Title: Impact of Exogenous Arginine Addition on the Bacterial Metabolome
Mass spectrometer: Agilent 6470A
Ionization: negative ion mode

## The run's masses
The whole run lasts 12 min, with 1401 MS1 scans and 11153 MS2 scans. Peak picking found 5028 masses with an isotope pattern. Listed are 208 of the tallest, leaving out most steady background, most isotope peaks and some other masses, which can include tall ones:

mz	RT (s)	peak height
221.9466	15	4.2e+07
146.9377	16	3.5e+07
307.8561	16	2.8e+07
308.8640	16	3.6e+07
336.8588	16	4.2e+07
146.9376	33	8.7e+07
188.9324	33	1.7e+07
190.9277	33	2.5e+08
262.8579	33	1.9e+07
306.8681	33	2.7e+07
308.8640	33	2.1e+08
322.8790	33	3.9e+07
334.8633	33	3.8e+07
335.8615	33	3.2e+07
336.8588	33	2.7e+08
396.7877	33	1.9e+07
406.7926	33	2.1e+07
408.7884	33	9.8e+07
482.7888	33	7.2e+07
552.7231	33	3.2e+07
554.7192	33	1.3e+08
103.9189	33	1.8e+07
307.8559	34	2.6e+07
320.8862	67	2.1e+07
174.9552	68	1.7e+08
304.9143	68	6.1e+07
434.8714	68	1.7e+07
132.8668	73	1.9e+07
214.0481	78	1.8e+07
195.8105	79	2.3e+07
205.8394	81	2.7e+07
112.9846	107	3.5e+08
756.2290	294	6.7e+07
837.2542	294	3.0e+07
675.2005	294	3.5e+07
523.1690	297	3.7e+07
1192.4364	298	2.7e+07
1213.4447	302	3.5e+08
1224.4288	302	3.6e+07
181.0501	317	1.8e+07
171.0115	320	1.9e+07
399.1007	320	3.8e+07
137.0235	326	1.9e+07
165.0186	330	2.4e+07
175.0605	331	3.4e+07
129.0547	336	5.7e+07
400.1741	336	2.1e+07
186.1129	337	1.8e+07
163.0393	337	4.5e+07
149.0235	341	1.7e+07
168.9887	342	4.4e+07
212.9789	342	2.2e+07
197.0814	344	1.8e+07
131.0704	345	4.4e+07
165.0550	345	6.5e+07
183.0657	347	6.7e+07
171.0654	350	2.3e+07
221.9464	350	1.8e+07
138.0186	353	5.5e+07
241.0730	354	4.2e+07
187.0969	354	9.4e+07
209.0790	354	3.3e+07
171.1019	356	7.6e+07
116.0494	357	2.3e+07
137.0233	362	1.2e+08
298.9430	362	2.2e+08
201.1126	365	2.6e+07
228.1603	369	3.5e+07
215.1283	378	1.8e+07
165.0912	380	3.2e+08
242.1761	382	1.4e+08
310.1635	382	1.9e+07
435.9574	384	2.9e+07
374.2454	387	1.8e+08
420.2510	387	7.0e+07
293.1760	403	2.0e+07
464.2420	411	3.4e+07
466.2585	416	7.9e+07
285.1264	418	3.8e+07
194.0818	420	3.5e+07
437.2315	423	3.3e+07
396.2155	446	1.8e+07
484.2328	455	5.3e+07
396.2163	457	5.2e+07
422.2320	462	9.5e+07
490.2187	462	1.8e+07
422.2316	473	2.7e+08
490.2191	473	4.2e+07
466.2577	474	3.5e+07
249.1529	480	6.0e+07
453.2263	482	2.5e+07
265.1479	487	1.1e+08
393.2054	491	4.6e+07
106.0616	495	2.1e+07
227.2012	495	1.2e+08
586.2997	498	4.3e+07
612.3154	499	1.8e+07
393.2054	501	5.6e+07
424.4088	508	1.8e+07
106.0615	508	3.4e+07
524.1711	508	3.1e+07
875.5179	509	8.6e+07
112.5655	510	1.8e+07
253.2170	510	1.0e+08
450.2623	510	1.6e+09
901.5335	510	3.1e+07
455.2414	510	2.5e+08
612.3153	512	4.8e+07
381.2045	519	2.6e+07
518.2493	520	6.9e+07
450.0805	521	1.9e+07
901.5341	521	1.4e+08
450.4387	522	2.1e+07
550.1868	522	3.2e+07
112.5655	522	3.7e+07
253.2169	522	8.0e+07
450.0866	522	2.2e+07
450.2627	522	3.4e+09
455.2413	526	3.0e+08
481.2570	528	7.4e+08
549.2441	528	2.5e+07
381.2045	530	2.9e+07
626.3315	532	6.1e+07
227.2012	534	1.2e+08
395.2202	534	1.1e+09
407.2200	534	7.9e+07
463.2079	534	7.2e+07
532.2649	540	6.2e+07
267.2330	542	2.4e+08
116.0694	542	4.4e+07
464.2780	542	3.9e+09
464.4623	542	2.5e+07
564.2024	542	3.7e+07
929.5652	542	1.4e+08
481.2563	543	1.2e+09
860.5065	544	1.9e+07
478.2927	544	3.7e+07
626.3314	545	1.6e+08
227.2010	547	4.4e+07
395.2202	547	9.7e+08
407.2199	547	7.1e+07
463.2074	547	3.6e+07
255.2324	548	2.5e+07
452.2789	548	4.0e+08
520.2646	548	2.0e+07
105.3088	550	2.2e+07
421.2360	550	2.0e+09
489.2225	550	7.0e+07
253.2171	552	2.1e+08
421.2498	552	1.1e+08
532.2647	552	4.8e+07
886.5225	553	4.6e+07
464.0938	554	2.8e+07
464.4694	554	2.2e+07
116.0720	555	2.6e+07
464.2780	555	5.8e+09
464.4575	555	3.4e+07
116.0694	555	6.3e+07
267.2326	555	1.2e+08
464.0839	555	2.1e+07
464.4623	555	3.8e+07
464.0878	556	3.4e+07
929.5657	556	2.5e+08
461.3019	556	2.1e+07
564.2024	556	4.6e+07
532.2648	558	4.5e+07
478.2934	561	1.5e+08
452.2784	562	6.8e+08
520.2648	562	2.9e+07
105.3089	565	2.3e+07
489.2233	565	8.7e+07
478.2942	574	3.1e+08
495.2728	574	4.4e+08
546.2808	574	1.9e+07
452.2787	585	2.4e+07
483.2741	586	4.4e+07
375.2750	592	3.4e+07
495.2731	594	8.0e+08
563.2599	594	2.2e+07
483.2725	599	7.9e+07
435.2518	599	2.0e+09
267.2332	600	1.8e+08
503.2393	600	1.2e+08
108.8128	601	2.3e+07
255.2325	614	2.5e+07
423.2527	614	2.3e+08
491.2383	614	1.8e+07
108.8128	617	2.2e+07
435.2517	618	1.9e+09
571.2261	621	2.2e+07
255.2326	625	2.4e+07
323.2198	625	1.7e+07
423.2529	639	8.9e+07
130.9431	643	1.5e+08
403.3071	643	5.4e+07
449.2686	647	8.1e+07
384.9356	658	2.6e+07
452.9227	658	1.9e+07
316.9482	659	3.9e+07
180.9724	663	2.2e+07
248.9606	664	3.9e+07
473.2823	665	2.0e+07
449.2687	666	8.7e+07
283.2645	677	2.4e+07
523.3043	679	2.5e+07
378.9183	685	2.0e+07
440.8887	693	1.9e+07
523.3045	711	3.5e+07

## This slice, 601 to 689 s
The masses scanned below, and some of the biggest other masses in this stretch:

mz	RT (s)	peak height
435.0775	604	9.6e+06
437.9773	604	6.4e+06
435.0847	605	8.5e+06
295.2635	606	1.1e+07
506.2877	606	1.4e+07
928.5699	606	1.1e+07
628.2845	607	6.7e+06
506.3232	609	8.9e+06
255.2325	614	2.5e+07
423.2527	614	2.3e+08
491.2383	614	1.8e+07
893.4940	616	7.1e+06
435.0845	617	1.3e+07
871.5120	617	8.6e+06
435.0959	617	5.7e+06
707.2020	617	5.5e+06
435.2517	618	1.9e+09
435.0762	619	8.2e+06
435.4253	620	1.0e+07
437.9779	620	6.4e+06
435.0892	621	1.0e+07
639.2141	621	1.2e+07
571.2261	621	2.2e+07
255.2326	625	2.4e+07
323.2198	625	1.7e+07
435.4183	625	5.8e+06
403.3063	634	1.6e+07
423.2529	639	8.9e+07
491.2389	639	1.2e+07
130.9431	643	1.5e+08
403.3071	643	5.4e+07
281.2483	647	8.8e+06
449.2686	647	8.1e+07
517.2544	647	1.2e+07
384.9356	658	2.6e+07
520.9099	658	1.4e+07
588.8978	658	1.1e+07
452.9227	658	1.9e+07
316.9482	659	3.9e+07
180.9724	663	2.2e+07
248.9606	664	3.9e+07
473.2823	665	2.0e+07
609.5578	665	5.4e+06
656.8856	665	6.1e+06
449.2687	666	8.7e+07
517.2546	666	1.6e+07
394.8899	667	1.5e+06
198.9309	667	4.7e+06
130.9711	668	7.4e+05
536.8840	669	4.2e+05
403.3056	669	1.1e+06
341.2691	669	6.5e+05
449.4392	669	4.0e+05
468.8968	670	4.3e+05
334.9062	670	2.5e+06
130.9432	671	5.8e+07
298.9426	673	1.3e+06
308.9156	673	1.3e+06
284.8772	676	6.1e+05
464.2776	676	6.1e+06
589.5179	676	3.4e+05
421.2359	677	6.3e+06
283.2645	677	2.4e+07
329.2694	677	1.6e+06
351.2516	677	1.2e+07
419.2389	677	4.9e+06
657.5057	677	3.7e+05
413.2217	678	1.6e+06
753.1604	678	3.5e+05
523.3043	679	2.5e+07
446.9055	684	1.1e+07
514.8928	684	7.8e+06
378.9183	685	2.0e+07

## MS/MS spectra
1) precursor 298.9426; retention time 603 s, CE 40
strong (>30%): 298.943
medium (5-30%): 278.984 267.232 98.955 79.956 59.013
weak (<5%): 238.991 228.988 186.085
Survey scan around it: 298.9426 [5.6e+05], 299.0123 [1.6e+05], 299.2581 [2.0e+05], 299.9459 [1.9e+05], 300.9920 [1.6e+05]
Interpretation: Likely inorganic or metal-containing ion. (p = 0.80)

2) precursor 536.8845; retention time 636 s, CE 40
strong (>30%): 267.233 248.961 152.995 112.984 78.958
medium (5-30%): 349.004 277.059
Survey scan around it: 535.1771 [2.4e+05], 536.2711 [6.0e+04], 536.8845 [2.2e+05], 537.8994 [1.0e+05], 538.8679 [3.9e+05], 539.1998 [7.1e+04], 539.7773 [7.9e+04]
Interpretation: Likely inorganic or metal-containing ion. (p = 0.80)

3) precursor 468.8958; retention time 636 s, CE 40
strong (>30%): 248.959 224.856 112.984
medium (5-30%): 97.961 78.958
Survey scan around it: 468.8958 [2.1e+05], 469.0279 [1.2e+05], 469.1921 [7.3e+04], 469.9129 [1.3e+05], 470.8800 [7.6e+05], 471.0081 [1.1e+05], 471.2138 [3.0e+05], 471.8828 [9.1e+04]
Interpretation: Likely inorganic or metal-containing ion. (p = 0.65)

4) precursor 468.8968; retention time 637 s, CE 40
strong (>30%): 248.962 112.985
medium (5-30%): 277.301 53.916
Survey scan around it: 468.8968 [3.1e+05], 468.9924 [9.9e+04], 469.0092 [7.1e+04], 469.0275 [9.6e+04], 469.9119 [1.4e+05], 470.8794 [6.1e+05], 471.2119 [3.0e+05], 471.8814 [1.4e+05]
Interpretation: Likely inorganic or metal-containing ion. (p = 0.65)

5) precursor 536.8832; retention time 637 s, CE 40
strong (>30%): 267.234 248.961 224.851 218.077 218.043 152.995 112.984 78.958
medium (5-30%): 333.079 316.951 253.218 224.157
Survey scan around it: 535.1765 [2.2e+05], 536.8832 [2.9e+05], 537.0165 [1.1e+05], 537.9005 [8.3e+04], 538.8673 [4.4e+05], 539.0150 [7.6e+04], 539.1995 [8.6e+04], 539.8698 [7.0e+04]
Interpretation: Likely inorganic or metal-containing ion. This scan alone may not settle the call. (p = 0.78)

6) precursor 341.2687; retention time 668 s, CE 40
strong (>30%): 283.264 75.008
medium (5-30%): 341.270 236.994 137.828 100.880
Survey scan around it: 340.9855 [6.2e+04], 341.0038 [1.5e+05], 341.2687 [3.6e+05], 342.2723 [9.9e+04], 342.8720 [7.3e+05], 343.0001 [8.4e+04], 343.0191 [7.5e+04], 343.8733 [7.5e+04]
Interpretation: The ion is C20H37O4-. (p = 0.99).
Assigned peaks:
- 341.270: precursor
- 283.264: C18H35O2- (C2H2O2 lost)
- 75.008: C2H3O3-

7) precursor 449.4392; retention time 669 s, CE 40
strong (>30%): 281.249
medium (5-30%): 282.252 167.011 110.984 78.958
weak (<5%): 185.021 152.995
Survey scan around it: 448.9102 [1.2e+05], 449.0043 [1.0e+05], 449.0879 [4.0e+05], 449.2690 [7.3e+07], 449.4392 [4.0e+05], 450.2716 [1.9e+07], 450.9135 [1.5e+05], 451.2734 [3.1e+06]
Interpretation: Ranked ion formulas (unconfirmed): C30H57O2-, score 0.32. The spectrum may be mixed.

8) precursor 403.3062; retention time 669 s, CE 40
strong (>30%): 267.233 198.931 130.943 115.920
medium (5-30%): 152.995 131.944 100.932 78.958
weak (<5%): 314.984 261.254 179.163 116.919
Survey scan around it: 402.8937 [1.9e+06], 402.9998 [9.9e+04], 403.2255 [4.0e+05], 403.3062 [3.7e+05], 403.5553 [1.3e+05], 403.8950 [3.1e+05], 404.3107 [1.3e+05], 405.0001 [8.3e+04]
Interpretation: Ion formula probably C22H43O6-. Much of the strong signal is not assigned to this ion. The spectrum may be mixed.

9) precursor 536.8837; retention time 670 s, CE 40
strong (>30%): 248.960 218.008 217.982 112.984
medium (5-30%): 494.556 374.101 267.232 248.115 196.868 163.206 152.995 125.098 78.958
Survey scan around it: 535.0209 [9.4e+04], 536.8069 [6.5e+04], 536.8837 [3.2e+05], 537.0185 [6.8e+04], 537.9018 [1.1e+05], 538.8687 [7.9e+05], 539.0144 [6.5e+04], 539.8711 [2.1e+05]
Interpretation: Likely inorganic or metal-containing ion. This scan alone may not settle the call. (p = 0.78)

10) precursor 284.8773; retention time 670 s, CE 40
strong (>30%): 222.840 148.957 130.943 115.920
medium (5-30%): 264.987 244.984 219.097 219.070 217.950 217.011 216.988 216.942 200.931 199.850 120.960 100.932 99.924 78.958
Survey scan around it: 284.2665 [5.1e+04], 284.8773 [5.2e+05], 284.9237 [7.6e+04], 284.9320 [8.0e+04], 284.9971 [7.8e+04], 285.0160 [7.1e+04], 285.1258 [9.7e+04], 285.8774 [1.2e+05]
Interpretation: Likely inorganic or metal-containing ion. (p = 0.80)

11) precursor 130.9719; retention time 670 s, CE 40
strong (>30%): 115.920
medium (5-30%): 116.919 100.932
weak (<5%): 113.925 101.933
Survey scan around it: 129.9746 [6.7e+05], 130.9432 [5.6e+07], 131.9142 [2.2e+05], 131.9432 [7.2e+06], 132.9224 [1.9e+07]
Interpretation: Likely inorganic or metal-containing ion. (p = 0.80) The spectrum may be mixed.

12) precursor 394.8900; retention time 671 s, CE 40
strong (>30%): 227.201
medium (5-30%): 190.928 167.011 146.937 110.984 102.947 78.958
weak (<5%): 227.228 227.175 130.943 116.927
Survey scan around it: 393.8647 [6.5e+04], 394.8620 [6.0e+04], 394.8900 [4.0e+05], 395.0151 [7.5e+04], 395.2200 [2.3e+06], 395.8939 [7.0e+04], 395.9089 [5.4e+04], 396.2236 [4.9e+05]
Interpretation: Likely inorganic or metal-containing ion. This scan alone may not settle the call. (p = 0.78) The spectrum may be mixed.

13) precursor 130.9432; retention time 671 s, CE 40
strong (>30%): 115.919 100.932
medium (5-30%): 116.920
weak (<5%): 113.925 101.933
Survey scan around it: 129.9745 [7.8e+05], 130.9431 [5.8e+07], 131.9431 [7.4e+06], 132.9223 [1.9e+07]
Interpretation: Likely inorganic or metal-containing ion. (p = 0.80)

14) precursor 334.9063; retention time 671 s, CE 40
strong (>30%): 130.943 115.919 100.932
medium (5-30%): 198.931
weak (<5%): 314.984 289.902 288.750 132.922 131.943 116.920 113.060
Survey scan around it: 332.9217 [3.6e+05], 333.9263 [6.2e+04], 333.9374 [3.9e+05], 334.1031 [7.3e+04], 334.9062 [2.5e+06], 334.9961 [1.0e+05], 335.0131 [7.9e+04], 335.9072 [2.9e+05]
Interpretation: Likely inorganic or metal-containing ion. (p = 0.80)

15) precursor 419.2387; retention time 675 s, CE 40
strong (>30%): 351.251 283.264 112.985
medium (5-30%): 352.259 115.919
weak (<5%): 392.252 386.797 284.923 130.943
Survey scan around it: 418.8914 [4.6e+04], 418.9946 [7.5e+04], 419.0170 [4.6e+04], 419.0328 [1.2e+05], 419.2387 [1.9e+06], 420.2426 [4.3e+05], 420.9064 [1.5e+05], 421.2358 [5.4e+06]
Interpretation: Ion formula probably C22H36NaO6-. Another ion of the same compound would help confirm this. (p = 0.68).
Assigned peaks:
- 283.264: C18H35O2- (C4HNaO4 lost)
- 112.985: C2H2NaO4-

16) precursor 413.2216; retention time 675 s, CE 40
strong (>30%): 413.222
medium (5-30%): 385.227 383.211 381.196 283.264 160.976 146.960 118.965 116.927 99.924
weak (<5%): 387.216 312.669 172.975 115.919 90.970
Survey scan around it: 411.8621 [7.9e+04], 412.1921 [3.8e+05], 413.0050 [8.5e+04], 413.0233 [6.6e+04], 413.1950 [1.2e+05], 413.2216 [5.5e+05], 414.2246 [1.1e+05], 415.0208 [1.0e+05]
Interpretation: Neutral losses: CO to 385.227, CH2O to 383.211, CH4O to 381.196.

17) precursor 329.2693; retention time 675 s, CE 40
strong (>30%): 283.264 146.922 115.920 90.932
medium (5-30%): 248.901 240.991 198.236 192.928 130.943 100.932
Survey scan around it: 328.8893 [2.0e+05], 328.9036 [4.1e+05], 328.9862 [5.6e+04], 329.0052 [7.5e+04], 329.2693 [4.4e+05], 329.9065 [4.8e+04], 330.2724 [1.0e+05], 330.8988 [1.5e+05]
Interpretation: The ion is C19H37O4-. Much of the strong signal is not assigned to this ion. The spectrum may be mixed.

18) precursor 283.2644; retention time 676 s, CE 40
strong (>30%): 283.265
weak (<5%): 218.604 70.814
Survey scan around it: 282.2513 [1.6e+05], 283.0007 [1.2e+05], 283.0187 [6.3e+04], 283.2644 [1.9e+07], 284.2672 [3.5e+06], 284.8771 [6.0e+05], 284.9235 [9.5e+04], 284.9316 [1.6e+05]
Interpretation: The ion is C18H35O2-. Another ion of the same compound would help confirm this.

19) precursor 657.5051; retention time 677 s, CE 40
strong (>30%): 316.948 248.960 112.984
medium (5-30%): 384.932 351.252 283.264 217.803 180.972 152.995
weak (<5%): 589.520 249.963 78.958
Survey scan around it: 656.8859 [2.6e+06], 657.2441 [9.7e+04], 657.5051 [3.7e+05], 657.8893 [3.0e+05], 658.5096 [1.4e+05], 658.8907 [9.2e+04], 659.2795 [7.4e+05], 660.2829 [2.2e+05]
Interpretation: Likely inorganic or metal-containing ion. (p = 0.80) The spectrum may be mixed.

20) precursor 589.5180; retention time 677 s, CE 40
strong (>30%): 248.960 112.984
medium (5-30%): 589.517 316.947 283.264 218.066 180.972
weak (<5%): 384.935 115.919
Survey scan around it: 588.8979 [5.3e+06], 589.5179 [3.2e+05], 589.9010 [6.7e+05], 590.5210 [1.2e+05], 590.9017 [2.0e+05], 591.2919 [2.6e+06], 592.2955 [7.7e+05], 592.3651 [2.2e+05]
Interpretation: Comes out with scan 18, and together they fit one molecule, C18H36O2, as [M-H]- there and [2M+Na-2H]- here. Going by this scan only: Likely inorganic or metal-containing ion. (p = 0.80) The spectrum may be mixed.

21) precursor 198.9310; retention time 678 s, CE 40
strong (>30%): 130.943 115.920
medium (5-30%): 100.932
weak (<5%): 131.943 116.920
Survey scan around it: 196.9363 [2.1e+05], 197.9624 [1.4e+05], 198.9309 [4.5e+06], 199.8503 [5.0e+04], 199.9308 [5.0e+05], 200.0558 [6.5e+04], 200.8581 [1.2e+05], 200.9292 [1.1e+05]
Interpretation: Likely inorganic or metal-containing ion. (p = 0.80)

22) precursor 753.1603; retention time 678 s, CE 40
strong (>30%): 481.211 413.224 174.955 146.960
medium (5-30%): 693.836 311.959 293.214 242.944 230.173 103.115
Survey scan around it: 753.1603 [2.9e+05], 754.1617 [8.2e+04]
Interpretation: Ranked ion formulas (unconfirmed): C24H38N2O23P-, score 0.16.

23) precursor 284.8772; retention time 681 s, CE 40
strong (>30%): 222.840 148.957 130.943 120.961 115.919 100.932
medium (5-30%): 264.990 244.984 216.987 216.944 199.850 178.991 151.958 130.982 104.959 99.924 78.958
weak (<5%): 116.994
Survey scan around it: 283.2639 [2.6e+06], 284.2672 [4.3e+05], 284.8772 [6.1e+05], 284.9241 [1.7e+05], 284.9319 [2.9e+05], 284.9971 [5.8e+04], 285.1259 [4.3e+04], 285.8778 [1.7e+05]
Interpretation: Likely inorganic or metal-containing ion. (p = 0.80) The spectrum may be mixed.

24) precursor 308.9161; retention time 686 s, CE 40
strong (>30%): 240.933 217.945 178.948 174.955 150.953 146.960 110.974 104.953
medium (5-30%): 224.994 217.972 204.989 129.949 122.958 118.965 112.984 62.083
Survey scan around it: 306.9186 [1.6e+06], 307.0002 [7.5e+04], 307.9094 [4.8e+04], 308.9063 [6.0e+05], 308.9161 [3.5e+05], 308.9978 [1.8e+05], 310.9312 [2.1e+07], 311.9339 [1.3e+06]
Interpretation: Likely inorganic or metal-containing ion. (p = 0.80) The spectrum may be mixed.

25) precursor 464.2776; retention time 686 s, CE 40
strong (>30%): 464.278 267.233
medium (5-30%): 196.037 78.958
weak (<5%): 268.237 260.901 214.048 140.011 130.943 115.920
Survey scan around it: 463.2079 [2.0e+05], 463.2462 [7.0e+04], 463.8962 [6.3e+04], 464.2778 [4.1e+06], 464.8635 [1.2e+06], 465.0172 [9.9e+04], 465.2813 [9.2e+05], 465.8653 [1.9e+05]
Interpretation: Lipid: LPE 17:1 (C22H44NO7P, [M-H]-).
Assigned peaks:
- 464.278: precursor
- 267.233: C17H31O2- (C5H12NO5P lost)
- 196.037: C5H11NO5P-
- 78.958: O3P-

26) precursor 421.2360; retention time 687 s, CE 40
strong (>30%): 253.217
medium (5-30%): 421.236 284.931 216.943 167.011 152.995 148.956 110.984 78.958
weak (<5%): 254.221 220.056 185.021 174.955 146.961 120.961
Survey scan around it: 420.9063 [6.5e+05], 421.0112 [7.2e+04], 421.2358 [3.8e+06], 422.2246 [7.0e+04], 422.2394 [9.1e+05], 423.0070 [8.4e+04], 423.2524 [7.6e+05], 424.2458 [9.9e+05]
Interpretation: C20H38O7P-; most likely C20H39O7P as [M-H]-. No structure assigned. (p = 0.95).
Assigned peaks:
- 421.236: precursor
- 253.217: C16H29O2- (C4H9O5P lost)
- 167.011: C4H8O5P-
- 152.995: C3H6O5P-
- 110.984: CH4O4P-
- 78.958: O3P-
Chance of each structure for C20H39O7P [M-H]-:
- CCCCCCC=CCCCCCCCC(=O)OCC(O)COP(=O)(O)OC (in silico): 17%
- CCCCCCC=CCCCCCCCC(=O)OC(CO)COP(=O)(O)OC (in silico): 4%
- none of these: 79%

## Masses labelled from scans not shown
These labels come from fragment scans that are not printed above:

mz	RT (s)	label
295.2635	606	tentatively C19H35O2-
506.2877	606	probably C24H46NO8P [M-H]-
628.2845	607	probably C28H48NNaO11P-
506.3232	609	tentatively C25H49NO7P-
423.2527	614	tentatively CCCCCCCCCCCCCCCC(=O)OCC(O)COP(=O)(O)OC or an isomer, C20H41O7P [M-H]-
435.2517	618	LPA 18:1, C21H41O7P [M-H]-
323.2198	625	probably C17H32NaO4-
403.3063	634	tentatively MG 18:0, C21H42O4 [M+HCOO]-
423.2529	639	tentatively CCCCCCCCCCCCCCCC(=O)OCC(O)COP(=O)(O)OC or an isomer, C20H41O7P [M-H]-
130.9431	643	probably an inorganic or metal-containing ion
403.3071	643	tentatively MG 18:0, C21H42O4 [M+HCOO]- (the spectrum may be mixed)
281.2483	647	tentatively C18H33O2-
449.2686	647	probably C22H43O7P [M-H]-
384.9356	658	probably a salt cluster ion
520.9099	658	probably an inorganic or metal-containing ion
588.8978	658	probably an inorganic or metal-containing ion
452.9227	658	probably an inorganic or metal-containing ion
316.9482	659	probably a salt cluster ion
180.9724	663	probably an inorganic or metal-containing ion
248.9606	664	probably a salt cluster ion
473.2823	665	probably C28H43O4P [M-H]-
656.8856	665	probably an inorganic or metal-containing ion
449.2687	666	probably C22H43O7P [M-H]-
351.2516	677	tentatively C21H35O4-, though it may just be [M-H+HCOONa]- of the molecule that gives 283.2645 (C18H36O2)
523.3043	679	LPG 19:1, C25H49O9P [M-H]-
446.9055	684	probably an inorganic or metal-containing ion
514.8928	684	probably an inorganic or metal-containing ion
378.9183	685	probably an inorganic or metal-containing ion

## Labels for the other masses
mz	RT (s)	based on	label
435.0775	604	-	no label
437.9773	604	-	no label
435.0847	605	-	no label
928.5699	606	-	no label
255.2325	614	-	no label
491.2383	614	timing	probably [M-H+HCOONa]- of the molecule that gives 423.2527 (tentatively CCCCCCCCCCCCCCCC(=O)OCC(O)COP(=O)(O)OC or an isomer)
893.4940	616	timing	probably [2M+Na-2H]- of the molecule that gives 435.2517 (LPA 18:1)
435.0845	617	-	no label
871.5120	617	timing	probably [2M-H]- of the molecule that gives 435.2517 (LPA 18:1)
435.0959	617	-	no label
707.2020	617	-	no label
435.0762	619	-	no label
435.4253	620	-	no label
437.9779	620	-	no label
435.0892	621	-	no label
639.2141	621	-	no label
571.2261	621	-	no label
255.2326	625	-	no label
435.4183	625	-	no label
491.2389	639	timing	probably [M-H+HCOONa]- of the molecule that gives 423.2529 (tentatively CCCCCCCCCCCCCCCC(=O)OCC(O)COP(=O)(O)OC or an isomer)
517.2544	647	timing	probably [M-H+HCOONa]- of the molecule that gives 449.2686 (C22H43O7P)
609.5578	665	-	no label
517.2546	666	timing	probably [M-H+HCOONa]- of the molecule that gives 449.2687 (C22H43O7P)
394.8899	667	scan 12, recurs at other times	probably an inorganic or metal-containing ion (perhaps background, or a peak's tail)
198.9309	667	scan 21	probably an inorganic or metal-containing ion
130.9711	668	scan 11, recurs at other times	probably an inorganic or metal-containing ion (perhaps background, or a peak's tail)
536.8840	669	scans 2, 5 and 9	probably an inorganic or metal-containing ion
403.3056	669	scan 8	tentatively C22H43O6- (the spectrum may be mixed)
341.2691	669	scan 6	C20H37O4-
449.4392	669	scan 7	no label
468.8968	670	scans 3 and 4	probably an inorganic or metal-containing ion
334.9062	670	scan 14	probably an inorganic or metal-containing ion
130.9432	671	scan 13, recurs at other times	probably an inorganic or metal-containing ion (perhaps background, or a peak's tail)
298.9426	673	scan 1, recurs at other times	probably an inorganic or metal-containing ion (perhaps background, or a peak's tail)
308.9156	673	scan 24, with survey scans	probably an isotope peak of 306.9188
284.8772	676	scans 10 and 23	probably an inorganic or metal-containing ion
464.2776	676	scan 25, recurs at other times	LPE 17:1, C22H44NO7P [M-H]- (perhaps background, or a peak's tail)
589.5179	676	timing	probably [2M+Na-2H]- of the molecule that gives 283.2645 (C18H36O2)
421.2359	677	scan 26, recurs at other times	probably C20H39O7P [M-H]- (perhaps background, or a peak's tail)
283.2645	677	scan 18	probably C18H35O2-, which with 589.5179 fits [M-H]- of C18H36O2
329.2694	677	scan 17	probably C19H37O4- (the spectrum may be mixed)
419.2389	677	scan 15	tentatively C22H36NaO6-
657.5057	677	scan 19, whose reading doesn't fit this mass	no label
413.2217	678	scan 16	no label
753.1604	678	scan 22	no label

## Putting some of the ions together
- At 614 s, 2 masses probably come from one molecule, tentatively CCCCCCCCCCCCCCCC(=O)OCC(O)COP(=O)(O)OC or an isomer (C20H41O7P): 423.2527 [M-H]- and 491.2383 [M-H+HCOONa]-.
- At 618 s, 3 masses probably come from one molecule, LPA 18:1 (C21H41O7P): 435.2517 [M-H]-, 871.5120 [2M-H]- and 893.4940 [2M+Na-2H]-.
- At 639 s, 2 masses probably come from one molecule, tentatively CCCCCCCCCCCCCCCC(=O)OCC(O)COP(=O)(O)OC or an isomer (C20H41O7P): 423.2529 [M-H]- and 491.2389 [M-H+HCOONa]-.
- At 647 s, 2 masses probably come from one molecule, C22H43O7P: 449.2686 [M-H]- and 517.2544 [M-H+HCOONa]-.
- At 666 s, 2 masses probably come from one molecule, C22H43O7P: 449.2687 [M-H]- and 517.2546 [M-H+HCOONa]-.
- At 677 s, 2 masses probably come from one molecule, C18H36O2: 283.2645 [M-H]- and 589.5179 [2M+Na-2H]-.